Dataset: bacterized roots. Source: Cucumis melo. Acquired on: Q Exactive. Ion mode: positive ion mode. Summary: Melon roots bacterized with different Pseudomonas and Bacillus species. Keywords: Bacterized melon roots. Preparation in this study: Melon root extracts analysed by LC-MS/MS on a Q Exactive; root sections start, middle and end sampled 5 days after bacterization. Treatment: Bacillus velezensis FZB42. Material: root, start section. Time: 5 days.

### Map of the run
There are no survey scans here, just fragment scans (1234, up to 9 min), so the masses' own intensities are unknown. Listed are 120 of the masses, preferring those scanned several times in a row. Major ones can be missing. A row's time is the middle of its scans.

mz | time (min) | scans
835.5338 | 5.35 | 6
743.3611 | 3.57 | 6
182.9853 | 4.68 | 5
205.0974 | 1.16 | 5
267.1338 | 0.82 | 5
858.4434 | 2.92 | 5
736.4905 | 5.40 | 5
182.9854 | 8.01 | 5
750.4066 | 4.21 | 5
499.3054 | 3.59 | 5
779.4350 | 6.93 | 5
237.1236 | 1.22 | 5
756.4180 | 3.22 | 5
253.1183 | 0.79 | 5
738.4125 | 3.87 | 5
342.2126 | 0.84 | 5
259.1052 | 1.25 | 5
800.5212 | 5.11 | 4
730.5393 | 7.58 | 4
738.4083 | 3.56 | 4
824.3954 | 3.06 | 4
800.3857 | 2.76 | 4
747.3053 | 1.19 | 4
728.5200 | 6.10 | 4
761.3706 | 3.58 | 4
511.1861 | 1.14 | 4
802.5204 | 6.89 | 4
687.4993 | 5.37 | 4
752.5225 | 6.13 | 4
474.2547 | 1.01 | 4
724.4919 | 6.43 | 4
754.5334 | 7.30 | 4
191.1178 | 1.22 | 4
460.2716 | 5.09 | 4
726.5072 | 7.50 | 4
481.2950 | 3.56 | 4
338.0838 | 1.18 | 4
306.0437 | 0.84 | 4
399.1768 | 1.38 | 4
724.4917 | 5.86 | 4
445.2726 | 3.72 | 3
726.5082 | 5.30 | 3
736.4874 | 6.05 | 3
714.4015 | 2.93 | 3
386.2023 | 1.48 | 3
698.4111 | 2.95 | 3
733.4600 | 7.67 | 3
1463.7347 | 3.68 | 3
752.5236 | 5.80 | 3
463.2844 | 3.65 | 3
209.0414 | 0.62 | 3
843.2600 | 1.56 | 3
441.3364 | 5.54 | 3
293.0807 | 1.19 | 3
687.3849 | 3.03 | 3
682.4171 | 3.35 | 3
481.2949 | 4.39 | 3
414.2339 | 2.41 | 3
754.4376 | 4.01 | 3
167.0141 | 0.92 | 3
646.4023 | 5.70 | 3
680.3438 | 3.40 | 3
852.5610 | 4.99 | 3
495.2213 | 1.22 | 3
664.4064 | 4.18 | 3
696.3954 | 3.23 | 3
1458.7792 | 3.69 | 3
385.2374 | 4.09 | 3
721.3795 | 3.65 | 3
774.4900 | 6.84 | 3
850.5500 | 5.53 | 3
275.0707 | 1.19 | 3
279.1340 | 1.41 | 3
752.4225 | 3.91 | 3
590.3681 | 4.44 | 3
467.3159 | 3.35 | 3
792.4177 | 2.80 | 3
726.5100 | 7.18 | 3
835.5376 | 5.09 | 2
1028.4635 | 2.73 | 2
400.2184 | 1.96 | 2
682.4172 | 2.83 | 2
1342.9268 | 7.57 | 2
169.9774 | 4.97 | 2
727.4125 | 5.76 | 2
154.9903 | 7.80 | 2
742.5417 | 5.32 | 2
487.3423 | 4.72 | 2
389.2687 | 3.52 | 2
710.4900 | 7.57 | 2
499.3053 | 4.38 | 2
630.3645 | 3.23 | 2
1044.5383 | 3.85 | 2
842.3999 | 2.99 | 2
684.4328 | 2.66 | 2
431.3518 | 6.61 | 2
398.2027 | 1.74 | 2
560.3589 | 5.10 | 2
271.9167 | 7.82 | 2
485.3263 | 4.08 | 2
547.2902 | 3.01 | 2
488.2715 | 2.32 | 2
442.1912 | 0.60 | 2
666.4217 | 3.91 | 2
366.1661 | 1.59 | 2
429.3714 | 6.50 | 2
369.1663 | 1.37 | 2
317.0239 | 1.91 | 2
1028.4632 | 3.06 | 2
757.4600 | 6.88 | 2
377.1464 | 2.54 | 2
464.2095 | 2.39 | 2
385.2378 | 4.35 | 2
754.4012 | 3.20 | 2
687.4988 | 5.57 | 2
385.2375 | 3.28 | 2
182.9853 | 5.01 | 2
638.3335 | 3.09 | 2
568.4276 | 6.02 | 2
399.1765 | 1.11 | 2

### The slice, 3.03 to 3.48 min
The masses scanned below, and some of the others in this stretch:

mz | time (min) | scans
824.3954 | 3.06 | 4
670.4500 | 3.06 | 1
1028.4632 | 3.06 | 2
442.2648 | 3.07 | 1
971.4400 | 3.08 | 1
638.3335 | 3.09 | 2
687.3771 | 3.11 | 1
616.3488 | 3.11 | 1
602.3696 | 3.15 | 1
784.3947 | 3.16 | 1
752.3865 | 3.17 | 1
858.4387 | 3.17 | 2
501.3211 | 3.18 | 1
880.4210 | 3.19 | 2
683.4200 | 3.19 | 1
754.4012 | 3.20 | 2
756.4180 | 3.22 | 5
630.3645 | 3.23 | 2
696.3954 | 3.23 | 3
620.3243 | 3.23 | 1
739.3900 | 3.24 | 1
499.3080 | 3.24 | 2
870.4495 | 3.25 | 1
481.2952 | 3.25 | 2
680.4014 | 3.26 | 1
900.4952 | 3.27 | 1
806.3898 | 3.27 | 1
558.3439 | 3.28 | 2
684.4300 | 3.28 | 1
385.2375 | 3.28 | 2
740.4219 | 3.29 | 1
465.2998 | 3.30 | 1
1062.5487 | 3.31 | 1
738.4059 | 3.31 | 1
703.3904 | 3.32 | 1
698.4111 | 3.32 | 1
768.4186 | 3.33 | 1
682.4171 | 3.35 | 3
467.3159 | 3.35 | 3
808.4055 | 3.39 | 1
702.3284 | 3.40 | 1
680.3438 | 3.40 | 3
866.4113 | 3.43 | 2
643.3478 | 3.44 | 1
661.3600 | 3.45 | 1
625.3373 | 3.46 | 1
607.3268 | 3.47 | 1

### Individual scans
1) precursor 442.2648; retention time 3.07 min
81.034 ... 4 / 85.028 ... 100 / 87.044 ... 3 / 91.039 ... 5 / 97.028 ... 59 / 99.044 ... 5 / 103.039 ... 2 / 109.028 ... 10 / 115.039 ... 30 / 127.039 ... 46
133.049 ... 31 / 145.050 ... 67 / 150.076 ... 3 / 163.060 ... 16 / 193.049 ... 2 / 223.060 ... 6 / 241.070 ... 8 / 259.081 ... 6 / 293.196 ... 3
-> Level 2: 2-octoxy-6-[[(2S,3R,4S,5R)-3,4,5-trihydroxyoxan-2-yl]oxymethyl]oxane-3,4,5-triol | C19H36O10 | [M+NH4]+ | CCCCCCCCOC1OC(COC2OCC(O)C(O)C2O)C(O)C(O)C1O Regioisomers cannot be ruled out by MS2. (Lipids and lipid-like molecules > Fatty Acyls).
Peaks: 85.028 C4H5O2+ | 87.044 C4H7O2+ | 91.039 C3H7O3+ | 97.028 C5H5O2+ | 99.044 C5H7O2+ | 103.039 C4H7O3+ | 109.028 C6H5O2+ | 115.039 C5H7O3+ | 127.039 C6H7O3+ | 133.049 C5H9O4+ | 145.050 C6H9O4+ | 150.076 C5H12NO4+ | 163.060 C6H11O5+ | 193.049 C10H9O4+ | 223.060 C11H11O5+ | 241.070 C11H13O6+ | 293.196 C14H29O6+

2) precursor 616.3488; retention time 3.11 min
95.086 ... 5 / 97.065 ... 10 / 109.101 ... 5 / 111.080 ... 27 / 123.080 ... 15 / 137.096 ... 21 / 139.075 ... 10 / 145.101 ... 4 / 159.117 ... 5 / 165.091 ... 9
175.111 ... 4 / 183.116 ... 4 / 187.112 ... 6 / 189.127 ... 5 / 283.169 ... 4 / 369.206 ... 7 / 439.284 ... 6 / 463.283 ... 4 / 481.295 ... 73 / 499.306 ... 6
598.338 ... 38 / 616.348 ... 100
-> Level 4: C34H50NO9+.
Peaks: 95.086 C7H11+ | 97.065 C6H9O+ | 109.101 C8H13+ | 111.080 C7H11O+ | 123.080 C8H11O+ | 137.096 C9H13O+ | 139.075 C8H11O2+ | 145.101 C11H13+ | 159.117 C12H15+ | 165.091 C10H13O2+ | 175.111 C12H15O+ | 183.116 C14H15+ | 187.112 C13H15O+ | 189.127 C13H17O+ | 283.169 C19H23O2+ | 369.206 C23H29O4+ | 439.284 C28H39O4+ | 463.283 C30H39O4+ | 481.295 C30H41O5+ | 499.306 C30H43O6+ | 598.338 C34H48NO8+ | 616.348 C34H50NO9+ (precursor)

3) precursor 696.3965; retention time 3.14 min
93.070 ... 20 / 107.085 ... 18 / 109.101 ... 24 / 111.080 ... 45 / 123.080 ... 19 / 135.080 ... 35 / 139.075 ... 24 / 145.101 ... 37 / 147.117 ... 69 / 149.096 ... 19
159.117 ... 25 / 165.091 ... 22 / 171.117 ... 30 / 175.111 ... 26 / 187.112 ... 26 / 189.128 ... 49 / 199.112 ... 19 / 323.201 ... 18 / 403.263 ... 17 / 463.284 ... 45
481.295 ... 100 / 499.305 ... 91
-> Level 3: C36H54O12 | [M+NH4]+ | arvenin III or isomer | CC(C)(O)C=CC(=O)C(C)(O)C1C(O)CC2(C)C3CC=C4C(CC(OC5OC(CO)C(O)C(O)C5O)C(=O)C4(C)C)C3(C)C(=O)CC12C.
Peaks: 93.070 C7H9+ | 107.085 C8H11+ | 109.101 C8H13+ | 111.080 C7H11O+ | 123.080 C8H11O+ | 135.080 C9H11O+ | 139.075 C8H11O2+ | 145.101 C11H13+ | 147.117 C11H15+ | 149.096 C10H13O+ | 159.117 C12H15+ | 171.117 C13H15+ | 175.111 C12H15O+ | 187.112 C13H15O+ | 189.128 C13H17O+ | 499.305 C30H43O6+

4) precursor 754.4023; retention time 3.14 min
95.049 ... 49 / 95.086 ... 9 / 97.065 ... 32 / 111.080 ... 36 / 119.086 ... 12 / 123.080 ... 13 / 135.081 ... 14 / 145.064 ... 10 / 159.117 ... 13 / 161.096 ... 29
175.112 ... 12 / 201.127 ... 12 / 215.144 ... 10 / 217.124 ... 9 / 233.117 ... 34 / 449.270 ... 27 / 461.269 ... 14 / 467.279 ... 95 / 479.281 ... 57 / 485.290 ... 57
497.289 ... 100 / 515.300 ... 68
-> C38H60NO14+; most likely C38H56O14 as [M+NH4]+. No structure assigned. (p = 0.90).
Structure candidates for C38H56O14 [M+NH4]+, most likely first: CC(=O)OC(C)(C)C=CC(=O)C(C)(O)C1C(O)CC2(C)C3CC=C4C(CC(OC5OC(CO)C(O)C(O)C5O)C(=O)C4(C)C)C3(CO)C(=O)CC12C, p=0.21 | something else, p=0.79
Peaks: 95.049 C6H7O+ | 95.086 C7H11+ | 97.065 C6H9O+ | 111.080 C7H11O+ | 119.086 C9H11+ | 123.080 C8H11O+ | 135.081 C9H11O+ | 145.064 C10H9O+ | 159.117 C12H15+ | 161.096 C11H13O+ | 175.112 C12H15O+ | 201.127 C14H17O+ | 215.144 C15H19O+ | 233.117 C14H17O3+ | 467.279 C29H39O5+ | 485.290 C29H41O6+ | 497.289 C30H41O6+ | 515.300 C30H43O7+

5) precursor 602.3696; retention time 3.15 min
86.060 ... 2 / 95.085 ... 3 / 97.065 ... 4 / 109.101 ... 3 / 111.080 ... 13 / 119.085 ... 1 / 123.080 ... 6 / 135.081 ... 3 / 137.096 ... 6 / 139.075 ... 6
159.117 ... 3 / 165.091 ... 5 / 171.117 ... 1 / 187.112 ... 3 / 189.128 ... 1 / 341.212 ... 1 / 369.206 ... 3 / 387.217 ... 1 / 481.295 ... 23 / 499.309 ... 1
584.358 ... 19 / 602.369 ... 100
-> Ion formula C34H52NO8+; adduct and structure open. (p = 0.92).
Peaks: 86.060 C4H8NO+ | 95.085 C7H11+ | 97.065 C6H9O+ | 109.101 C8H13+ | 111.080 C7H11O+ | 119.085 C9H11+ | 123.080 C8H11O+ | 135.081 C9H11O+ | 137.096 C9H13O+ | 139.075 C8H11O2+ | 159.117 C12H15+ | 165.091 C10H13O2+ | 171.117 C13H15+ | 187.112 C13H15O+ | 189.128 C13H17O+ | 341.212 C22H29O3+ | 369.206 C23H29O4+ | 387.217 C23H31O5+ | 481.295 C30H41O5+ | 584.358 C34H50NO7+ | 602.369 C34H52NO8+ (precursor)

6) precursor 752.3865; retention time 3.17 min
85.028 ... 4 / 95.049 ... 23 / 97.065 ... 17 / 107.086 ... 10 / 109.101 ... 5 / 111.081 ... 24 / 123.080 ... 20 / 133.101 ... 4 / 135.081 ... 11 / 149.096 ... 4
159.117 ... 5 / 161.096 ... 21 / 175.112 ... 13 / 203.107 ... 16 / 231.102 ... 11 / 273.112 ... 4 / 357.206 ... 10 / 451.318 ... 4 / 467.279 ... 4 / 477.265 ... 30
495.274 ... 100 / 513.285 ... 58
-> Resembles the [M+NH4]+ spectrum of Cucurbitacin B 2-O-beta-D-glucoside (CC(=O)OC(C)(C)C=CC(=O)C(C)(O)C1C(O)CC2(C)C3CC=C4C(CC(OC5OC(CO)C(O)C(O)C5O)C(=O)C4(C)C)C3(C)C(=O)CC12C, m/z 738.4059); the precursor differs by +O -H2. Ion C38H58NO14+, neutral C38H54O14. The link is tentative.
Peaks: 95.049 C6H7O+ | 97.065 C6H9O+ | 107.086 C8H11+ | 109.101 C8H13+ | 111.081 C7H11O+ | 123.080 C8H11O+ | 133.101 C10H13+ | 135.081 C9H11O+ | 149.096 C10H13O+ | 159.117 C12H15+ | 161.096 C11H13O+ | 175.112 C12H15O+ | 203.107 C13H15O2+ | 231.102 C14H15O3+ | 357.206 C22H29O4+ | 495.274 C30H39O6+ | 513.285 C30H41O7+

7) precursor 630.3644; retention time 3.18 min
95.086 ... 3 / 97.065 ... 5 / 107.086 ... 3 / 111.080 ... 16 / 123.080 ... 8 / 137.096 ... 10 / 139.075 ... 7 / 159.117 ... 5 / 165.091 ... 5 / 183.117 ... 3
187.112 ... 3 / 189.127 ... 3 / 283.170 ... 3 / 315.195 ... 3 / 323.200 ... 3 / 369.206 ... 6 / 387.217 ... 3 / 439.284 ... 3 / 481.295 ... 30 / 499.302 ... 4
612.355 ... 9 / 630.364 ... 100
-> Best ion formula, uncertain: C35H52NO9+. Another ion of the same compound would help confirm this. (p = 0.67).
Peaks: 95.086 C7H11+ | 97.065 C6H9O+ | 107.086 C8H11+ | 111.080 C7H11O+ | 123.080 C8H11O+ | 137.096 C9H13O+ | 139.075 C8H11O2+ | 159.117 C12H15+ | 165.091 C10H13O2+ | 183.117 C14H15+ | 187.112 C13H15O+ | 189.127 C13H17O+ | 283.170 C19H23O2+ | 315.195 C20H27O3+ | 323.200 C22H27O2+ | 369.206 C23H29O4+ | 387.217 C23H31O5+ | 439.284 C28H39O4+ | 481.295 C30H41O5+ | 612.355 C35H50NO8+ | 630.364 C35H52NO9+ (precursor)

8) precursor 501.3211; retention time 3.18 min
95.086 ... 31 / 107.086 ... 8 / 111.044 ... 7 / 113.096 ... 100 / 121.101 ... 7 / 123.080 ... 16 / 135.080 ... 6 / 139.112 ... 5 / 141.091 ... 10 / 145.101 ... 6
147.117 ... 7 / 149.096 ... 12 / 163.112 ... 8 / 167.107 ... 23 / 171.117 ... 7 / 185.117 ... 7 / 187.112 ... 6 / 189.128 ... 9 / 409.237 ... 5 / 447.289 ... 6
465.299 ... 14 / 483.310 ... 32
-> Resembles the [M+H-H2O]+ spectrum of Cucurbitacin IIb (CC(C)(O)CCC(=O)C(C)(O)C1C(O)CC2(C)C3CC=C4C(CC(O)C(O)C4(C)C)C3(C)C(=O)CC12C, m/z 503.3367); the precursor differs by -H2. Ion formula C30H45O6+. Treat the relationship as a lead only.
Peaks: 95.086 C7H11+ | 107.086 C8H11+ | 111.044 C6H7O2+ | 113.096 C7H13O+ | 123.080 C8H11O+ | 135.080 C9H11O+ | 139.112 C9H15O+ | 141.091 C8H13O2+ | 149.096 C10H13O+ | 163.112 C11H15O+ | 167.107 C10H15O2+ | 171.117 C13H15+ | 185.117 C10H17O3+ | 187.112 C13H15O+ | 189.128 C13H17O+ | 447.289 C30H39O3+ | 465.299 C30H41O4+ | 483.310 C30H43O5+

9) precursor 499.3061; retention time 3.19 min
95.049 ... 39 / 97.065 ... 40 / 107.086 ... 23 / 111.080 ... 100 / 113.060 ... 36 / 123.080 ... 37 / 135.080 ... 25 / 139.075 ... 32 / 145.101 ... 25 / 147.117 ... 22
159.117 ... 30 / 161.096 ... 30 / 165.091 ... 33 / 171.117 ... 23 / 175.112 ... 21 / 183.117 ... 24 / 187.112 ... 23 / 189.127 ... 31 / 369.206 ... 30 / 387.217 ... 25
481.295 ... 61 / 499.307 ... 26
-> Ion formula C30H43O6+; adduct and structure open. (p = 1.00). Class: Steroids and steroid derivatives.
Peaks: 95.049 C6H7O+ | 97.065 C6H9O+ | 107.086 C8H11+ | 111.080 C7H11O+ | 113.060 C6H9O2+ | 123.080 C8H11O+ | 135.080 C9H11O+ | 139.075 C8H11O2+ | 145.101 C11H13+ | 147.117 C11H15+ | 159.117 C12H15+ | 161.096 C11H13O+ | 165.091 C10H13O2+ | 171.117 C13H15+ | 175.112 C12H15O+ | 183.117 C14H15+ | 187.112 C13H15O+ | 189.127 C13H17O+ | 369.206 C23H29O4+ | 387.217 C23H31O5+ | 481.295 C30H41O5+ | 499.307 C30H43O6+ (precursor)

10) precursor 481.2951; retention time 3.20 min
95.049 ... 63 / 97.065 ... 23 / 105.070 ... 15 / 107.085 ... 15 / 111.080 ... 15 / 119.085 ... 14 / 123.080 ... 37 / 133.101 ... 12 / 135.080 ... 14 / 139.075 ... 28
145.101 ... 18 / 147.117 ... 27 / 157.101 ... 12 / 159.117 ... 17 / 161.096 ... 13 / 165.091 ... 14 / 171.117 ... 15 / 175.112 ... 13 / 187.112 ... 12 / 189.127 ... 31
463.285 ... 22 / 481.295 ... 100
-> Ion formula C30H41O5+; adduct and structure open. May be an in-source fragment. (p = 1.00).
Peaks: 95.049 C6H7O+ | 97.065 C6H9O+ | 105.070 C8H9+ | 107.085 C8H11+ | 111.080 C7H11O+ | 119.085 C9H11+ | 123.080 C8H11O+ | 133.101 C10H13+ | 135.080 C9H11O+ | 139.075 C8H11O2+ | 145.101 C11H13+ | 147.117 C11H15+ | 157.101 C12H13+ | 159.117 C12H15+ | 161.096 C11H13O+ | 165.091 C10H13O2+ | 171.117 C13H15+ | 175.112 C12H15O+ | 187.112 C13H15O+ | 189.127 C13H17O+ | 463.285 C30H39O4+ | 481.295 C30H41O5+ (precursor)

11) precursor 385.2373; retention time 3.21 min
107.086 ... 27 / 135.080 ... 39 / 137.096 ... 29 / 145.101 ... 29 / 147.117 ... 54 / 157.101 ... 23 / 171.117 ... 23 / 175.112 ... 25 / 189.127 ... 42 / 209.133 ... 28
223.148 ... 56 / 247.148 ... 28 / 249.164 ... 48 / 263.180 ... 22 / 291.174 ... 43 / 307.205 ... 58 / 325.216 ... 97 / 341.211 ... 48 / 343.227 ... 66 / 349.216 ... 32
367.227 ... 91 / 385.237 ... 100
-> Ion formula C24H33O4+; adduct and structure open. (p = 1.00). Class: Steroids and steroid derivatives. May be an in-source fragment.
Peaks: 107.086 C8H11+ | 135.080 C9H11O+ | 137.096 C9H13O+ | 145.101 C11H13+ | 147.117 C11H15+ | 157.101 C12H13+ | 171.117 C13H15+ | 175.112 C12H15O+ | 189.127 C13H17O+ | 209.133 C16H17+ | 223.148 C17H19+ | 249.164 C19H21+ | 263.180 C20H23+ | 291.174 C21H23O+ | 307.205 C22H27O+ | 325.216 C22H29O2+ | 341.211 C22H29O3+ | 343.227 C22H31O3+ | 349.216 C24H29O2+ | 367.227 C24H31O3+ | 385.237 C24H33O4+ (precursor)

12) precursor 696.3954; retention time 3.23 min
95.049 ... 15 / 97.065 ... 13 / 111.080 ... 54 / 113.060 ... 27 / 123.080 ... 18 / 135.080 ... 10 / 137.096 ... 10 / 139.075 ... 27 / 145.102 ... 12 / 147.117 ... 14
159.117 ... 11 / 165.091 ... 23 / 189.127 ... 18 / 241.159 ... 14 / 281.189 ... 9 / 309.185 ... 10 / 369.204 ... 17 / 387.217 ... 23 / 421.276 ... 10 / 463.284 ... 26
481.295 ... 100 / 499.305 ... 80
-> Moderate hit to arvenin III, CC(C)(O)C=CC(=O)C(C)(O)C1C(O)CC2(C)C3CC=C4C(CC(OC5OC(CO)C(O)C(O)C5O)C(=O)C4(C)C)C3(C)C(=O)CC12C; C36H54O12 as [M+NH4]+. The formula is firmer than the structure.
Peaks: 95.049 C6H7O+ | 97.065 C6H9O+ | 111.080 C7H11O+ | 113.060 C6H9O2+ | 123.080 C8H11O+ | 135.080 C9H11O+ | 137.096 C9H13O+ | 139.075 C8H11O2+ | 145.102 C11H13+ | 147.117 C11H15+ | 159.117 C12H15+ | 189.127 C13H17O+ | 241.159 C17H21O+ | 369.204 C23H29O4+ | 387.217 C23H31O5+ | 499.305 C30H43O6+

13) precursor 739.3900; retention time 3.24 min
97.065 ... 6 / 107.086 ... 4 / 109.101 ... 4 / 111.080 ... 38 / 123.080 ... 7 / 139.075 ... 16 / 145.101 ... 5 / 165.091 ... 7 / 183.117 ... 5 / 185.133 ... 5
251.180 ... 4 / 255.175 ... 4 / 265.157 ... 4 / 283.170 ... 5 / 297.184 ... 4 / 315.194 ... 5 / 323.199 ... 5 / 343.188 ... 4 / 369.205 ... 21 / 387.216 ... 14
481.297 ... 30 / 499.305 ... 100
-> C38H59O14+; most likely C38H58O14 as [M+H]+. No structure assigned. (p = 0.75). Class: Steroids and steroid derivatives.
Structure candidates for C38H58O14 [M+H]+, most likely first: CC(=O)OC(C)(C)C=CC(=O)C(C)(O)C1C(O)CC2(C)C3C(O)C=C4C(CC(OC5OC(CO)C(O)C(O)C5O)C(O)C4(C)C)C3(C)C(=O)CC12C (in silico), p=0.15 | something else, p=0.85
Peaks: 97.065 C6H9O+ | 107.086 C8H11+ | 109.101 C8H13+ | 111.080 C7H11O+ | 123.080 C8H11O+ | 139.075 C8H11O2+ | 145.101 C11H13+ | 165.091 C10H13O2+ | 183.117 C14H15+ | 185.133 C14H17+ | 255.175 C18H23O+ | 283.170 C19H23O2+ | 297.184 C20H25O2+ | 315.194 C20H27O3+ | 369.205 C23H29O4+ | 387.216 C23H31O5+ | 481.297 C30H41O5+ | 499.305 C30H43O6+

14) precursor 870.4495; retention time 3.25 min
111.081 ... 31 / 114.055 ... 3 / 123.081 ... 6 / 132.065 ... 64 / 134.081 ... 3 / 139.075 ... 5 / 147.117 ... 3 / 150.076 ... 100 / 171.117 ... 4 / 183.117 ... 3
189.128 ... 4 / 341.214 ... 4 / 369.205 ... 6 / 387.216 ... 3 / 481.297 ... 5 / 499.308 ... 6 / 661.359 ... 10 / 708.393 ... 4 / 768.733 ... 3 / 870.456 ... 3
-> Fragments with one fitting formula: 150.076 C5H12NO4+, 132.065 C5H10NO3+, 123.081 C8H11O+, 111.081 C7H11O+.

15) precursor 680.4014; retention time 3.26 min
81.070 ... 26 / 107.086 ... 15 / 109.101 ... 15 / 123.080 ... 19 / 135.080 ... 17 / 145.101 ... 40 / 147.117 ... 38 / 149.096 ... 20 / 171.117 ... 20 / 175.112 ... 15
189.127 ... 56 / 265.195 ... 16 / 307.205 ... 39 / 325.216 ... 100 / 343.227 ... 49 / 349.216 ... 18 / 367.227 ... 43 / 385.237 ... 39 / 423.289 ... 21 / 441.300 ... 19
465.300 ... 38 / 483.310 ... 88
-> C36H58NO11+; most likely C36H54O11 as [M+NH4]+. No structure assigned. (p = 0.94). Class: Steroids and steroid derivatives.
Peaks: 81.070 C6H9+ | 107.086 C8H11+ | 109.101 C8H13+ | 123.080 C8H11O+ | 135.080 C9H11O+ | 145.101 C11H13+ | 147.117 C11H15+ | 149.096 C10H13O+ | 171.117 C13H15+ | 175.112 C12H15O+ | 189.127 C13H17O+ | 265.195 C20H25+ | 307.205 C22H27O+ | 325.216 C22H29O2+ | 343.227 C22H31O3+ | 349.216 C24H29O2+ | 367.227 C24H31O3+ | 385.237 C24H33O4+ | 423.289 C28H39O3+ | 441.300 C28H41O4+ | 483.310 C30H43O5+

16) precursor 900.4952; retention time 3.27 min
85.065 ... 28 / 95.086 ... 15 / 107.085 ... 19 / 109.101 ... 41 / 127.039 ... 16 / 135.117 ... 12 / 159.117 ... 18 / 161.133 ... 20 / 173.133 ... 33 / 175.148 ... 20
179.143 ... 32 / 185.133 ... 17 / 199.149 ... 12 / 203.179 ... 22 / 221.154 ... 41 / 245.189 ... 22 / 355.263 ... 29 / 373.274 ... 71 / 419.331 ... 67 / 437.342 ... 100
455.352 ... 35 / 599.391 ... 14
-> C45H74NO17+; most likely C45H70O17 as [M+NH4]+. No structure assigned. (p = 0.86). Class: Steroids and steroid derivatives.
Peaks: 85.065 C5H9O+ | 95.086 C7H11+ | 107.085 C8H11+ | 109.101 C8H13+ | 127.039 C6H7O3+ | 135.117 C10H15+ | 159.117 C12H15+ | 161.133 C12H17+ | 173.133 C13H17+ | 175.148 C13H19+ | 179.143 C12H19O+ | 185.133 C14H17+ | 199.149 C15H19+ | 203.179 C15H23+ | 221.154 C14H21O2+ | 245.189 C17H25O+ | 355.263 C24H35O2+ | 373.274 C24H37O3+ | 419.331 C30H43O+ | 437.342 C30H45O2+ | 455.352 C30H47O3+

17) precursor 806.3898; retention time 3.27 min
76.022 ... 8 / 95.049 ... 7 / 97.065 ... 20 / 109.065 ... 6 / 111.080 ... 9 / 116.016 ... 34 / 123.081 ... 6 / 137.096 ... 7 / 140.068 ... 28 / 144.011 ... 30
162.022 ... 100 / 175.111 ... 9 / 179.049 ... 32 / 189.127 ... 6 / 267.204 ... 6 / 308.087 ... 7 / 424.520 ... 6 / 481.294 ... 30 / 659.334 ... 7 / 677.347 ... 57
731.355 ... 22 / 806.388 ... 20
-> Best ion formula, uncertain: C39H61NNaO15+. Another ion of the same compound would help confirm this.

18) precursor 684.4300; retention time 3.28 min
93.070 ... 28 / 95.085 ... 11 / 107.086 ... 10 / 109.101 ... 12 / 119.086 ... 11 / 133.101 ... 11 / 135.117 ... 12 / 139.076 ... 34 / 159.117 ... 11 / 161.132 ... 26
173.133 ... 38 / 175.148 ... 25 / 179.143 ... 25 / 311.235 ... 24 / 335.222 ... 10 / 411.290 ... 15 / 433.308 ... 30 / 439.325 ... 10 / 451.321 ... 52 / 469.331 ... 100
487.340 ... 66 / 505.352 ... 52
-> Fragments with one fitting formula: 173.133 C13H17+, 161.132 C12H17+, 159.117 C12H15+, 135.117 C10H15+, 133.101 C10H13+, 119.086 C9H11+, 109.101 C8H13+, 107.086 C8H11+, 95.085 C7H11+, 93.070 C7H9+. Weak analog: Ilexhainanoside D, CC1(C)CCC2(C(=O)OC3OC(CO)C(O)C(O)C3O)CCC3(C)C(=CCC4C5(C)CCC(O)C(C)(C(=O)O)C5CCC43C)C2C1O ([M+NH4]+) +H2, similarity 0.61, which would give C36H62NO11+.

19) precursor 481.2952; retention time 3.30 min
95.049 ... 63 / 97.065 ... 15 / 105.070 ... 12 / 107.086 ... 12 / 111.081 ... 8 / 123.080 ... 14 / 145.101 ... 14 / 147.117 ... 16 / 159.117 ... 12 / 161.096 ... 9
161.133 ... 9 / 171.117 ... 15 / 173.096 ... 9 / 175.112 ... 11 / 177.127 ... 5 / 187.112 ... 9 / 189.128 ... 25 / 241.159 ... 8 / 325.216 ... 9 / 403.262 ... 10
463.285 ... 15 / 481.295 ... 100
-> Ion formula C30H41O5+; adduct and structure open. (p = 1.00).
Peaks: 95.049 C6H7O+ | 97.065 C6H9O+ | 105.070 C8H9+ | 107.086 C8H11+ | 111.081 C7H11O+ | 123.080 C8H11O+ | 145.101 C11H13+ | 147.117 C11H15+ | 159.117 C12H15+ | 161.096 C11H13O+ | 161.133 C12H17+ | 171.117 C13H15+ | 173.096 C12H13O+ | 175.112 C12H15O+ | 177.127 C12H17O+ | 187.112 C13H15O+ | 189.128 C13H17O+ | 241.159 C17H21O+ | 325.216 C22H29O2+ | 403.262 C28H35O2+ | 463.285 C30H39O4+ | 481.295 C30H41O5+ (precursor)

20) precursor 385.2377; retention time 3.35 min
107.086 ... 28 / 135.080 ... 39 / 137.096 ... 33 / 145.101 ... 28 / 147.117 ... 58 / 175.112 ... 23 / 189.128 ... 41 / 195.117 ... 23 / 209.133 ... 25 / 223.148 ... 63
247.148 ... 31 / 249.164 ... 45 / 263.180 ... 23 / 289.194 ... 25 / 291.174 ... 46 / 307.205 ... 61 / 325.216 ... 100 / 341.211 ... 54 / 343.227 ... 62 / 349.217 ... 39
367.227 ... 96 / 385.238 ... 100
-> Ion formula C24H33O4+; adduct and structure open. (p = 1.00).
Peaks: 107.086 C8H11+ | 135.080 C9H11O+ | 137.096 C9H13O+ | 145.101 C11H13+ | 147.117 C11H15+ | 175.112 C12H15O+ | 189.128 C13H17O+ | 195.117 C15H15+ | 209.133 C16H17+ | 223.148 C17H19+ | 249.164 C19H21+ | 263.180 C20H23+ | 289.194 C22H25+ | 291.174 C21H23O+ | 307.205 C22H27O+ | 325.216 C22H29O2+ | 341.211 C22H29O3+ | 343.227 C22H31O3+ | 349.217 C24H29O2+ | 367.227 C24H31O3+ | 385.238 C24H33O4+ (precursor)

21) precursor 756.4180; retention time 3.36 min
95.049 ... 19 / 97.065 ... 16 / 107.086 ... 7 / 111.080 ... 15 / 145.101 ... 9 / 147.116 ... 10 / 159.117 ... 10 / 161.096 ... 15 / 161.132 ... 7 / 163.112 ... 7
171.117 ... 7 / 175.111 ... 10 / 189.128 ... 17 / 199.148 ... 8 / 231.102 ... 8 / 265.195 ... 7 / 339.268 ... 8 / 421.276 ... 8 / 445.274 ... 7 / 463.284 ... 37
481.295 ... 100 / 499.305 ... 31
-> Elutes with scan 13, and the two masses fit one molecule, C38H58O14, as [M+H]+ there and [M+NH4]+ here. The ion is then C38H62NO14+.
Peaks: 95.049 C6H7O+ | 97.065 C6H9O+ | 107.086 C8H11+ | 111.080 C7H11O+ | 145.101 C11H13+ | 147.116 C11H15+ | 159.117 C12H15+ | 161.096 C11H13O+ | 161.132 C12H17+ | 163.112 C11H15O+ | 171.117 C13H15+ | 175.111 C12H15O+ | 189.128 C13H17O+ | 199.148 C15H19+ | 231.102 C14H15O3+ | 499.305 C30H43O6+

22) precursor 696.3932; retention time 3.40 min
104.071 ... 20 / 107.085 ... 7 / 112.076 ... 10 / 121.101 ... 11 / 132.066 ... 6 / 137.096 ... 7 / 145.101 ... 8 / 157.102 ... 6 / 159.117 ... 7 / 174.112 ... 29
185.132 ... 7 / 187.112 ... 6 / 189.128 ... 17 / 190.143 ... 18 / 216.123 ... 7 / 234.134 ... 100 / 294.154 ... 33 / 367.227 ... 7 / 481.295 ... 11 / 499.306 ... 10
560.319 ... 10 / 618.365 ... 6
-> Ion formula C36H58NO12+; adduct and structure open. (p = 0.92). Class: Steroids and steroid derivatives.
Peaks: 104.071 C4H10NO2+ | 107.085 C8H11+ | 112.076 C6H10NO+ | 132.066 C5H10NO3+ | 137.096 C9H13O+ | 145.101 C11H13+ | 157.102 C12H13+ | 159.117 C12H15+ | 174.112 C8H16NO3+ | 185.132 C14H17+ | 187.112 C13H15O+ | 189.128 C13H17O+ | 190.143 C9H20NO3+ | 216.123 C10H18NO4+ | 234.134 C10H20NO5+ | 294.154 C12H24NO7+ | 367.227 C24H31O3+ | 499.306 C30H43O6+ | 560.319 C28H48O11+• | 618.365 C34H52NO9+

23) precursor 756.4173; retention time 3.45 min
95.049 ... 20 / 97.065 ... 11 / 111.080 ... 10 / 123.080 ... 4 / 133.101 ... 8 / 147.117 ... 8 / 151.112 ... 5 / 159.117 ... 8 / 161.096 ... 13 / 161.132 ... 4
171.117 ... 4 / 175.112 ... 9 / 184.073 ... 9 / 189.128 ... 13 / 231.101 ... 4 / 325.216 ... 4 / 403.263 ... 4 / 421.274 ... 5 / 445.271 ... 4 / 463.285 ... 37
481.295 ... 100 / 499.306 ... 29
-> This mass peaks at the same time as that of scan 13, and together they fit one molecule, C38H58O14, as [M+H]+ there and [M+NH4]+ here. That would make the ion C38H62NO14+.
Peaks: 95.049 C6H7O+ | 97.065 C6H9O+ | 111.080 C7H11O+ | 123.080 C8H11O+ | 133.101 C10H13+ | 147.117 C11H15+ | 151.112 C10H15O+ | 159.117 C12H15+ | 161.096 C11H13O+ | 161.132 C12H17+ | 171.117 C13H15+ | 175.112 C12H15O+ | 189.128 C13H17O+ | 231.101 C14H15O3+ | 325.216 C22H29O2+ | 499.306 C30H43O6+

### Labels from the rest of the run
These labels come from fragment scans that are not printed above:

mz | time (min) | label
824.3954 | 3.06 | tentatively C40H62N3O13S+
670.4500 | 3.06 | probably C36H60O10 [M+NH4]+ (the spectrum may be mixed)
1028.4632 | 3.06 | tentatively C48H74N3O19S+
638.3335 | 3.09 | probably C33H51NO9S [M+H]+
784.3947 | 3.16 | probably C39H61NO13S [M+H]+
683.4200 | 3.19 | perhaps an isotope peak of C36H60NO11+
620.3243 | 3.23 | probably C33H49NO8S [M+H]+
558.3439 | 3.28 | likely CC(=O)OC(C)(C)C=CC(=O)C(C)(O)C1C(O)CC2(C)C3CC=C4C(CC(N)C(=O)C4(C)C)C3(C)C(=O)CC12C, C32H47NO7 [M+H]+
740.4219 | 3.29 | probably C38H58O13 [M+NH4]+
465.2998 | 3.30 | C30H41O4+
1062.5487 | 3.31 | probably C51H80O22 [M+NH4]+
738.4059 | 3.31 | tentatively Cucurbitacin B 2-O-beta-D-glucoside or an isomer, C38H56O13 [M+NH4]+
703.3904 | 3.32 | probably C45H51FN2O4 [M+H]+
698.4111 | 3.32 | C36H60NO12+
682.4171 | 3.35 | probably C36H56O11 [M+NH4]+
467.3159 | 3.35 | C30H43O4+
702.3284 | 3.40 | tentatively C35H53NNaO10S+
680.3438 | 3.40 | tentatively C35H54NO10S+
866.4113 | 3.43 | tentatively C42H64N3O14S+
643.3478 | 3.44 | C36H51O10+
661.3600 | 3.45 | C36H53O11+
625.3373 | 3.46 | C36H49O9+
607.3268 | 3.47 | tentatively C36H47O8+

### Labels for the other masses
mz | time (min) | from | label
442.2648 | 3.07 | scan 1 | putatively 2-octoxy-6-[[(2S,3R,4S,5R)-3,4,5-trihydroxyoxan-2-yl]oxymethyl]oxane-3,4,5-triol or an isomer, C19H36O10 [M+NH4]+
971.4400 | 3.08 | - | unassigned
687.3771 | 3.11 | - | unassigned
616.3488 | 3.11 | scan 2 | C34H50NO9+
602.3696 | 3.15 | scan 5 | C34H52NO8+
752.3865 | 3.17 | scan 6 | probably C38H54O14 [M+NH4]+
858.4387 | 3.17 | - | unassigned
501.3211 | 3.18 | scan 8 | C30H45O6+
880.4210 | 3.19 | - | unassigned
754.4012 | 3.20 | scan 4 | probably C38H56O14 [M+NH4]+
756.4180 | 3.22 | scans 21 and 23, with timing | probably [M+NH4]+ of the molecule that gives 739.3900 (C38H58O14)
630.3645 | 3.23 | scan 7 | tentatively C35H52NO9+
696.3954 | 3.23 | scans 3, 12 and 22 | tentatively arvenin III or an isomer, C36H54O12 [M+NH4]+
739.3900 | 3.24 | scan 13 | probably C38H58O14 [M+H]+
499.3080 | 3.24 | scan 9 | C30H43O6+
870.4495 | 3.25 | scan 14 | unassigned
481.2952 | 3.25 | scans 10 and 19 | C30H41O5+
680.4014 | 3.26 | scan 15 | probably C36H54O11 [M+NH4]+
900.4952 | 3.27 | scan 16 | probably C45H70O17 [M+NH4]+
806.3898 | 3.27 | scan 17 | tentatively C39H61NNaO15+
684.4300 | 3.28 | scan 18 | unassigned
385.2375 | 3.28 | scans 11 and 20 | C24H33O4+
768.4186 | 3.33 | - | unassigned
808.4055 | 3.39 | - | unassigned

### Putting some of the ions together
- At 3.24 min, 2 masses probably come from one molecule, C38H58O14: 739.3900 [M+H]+ and 756.4180 [M+NH4]+.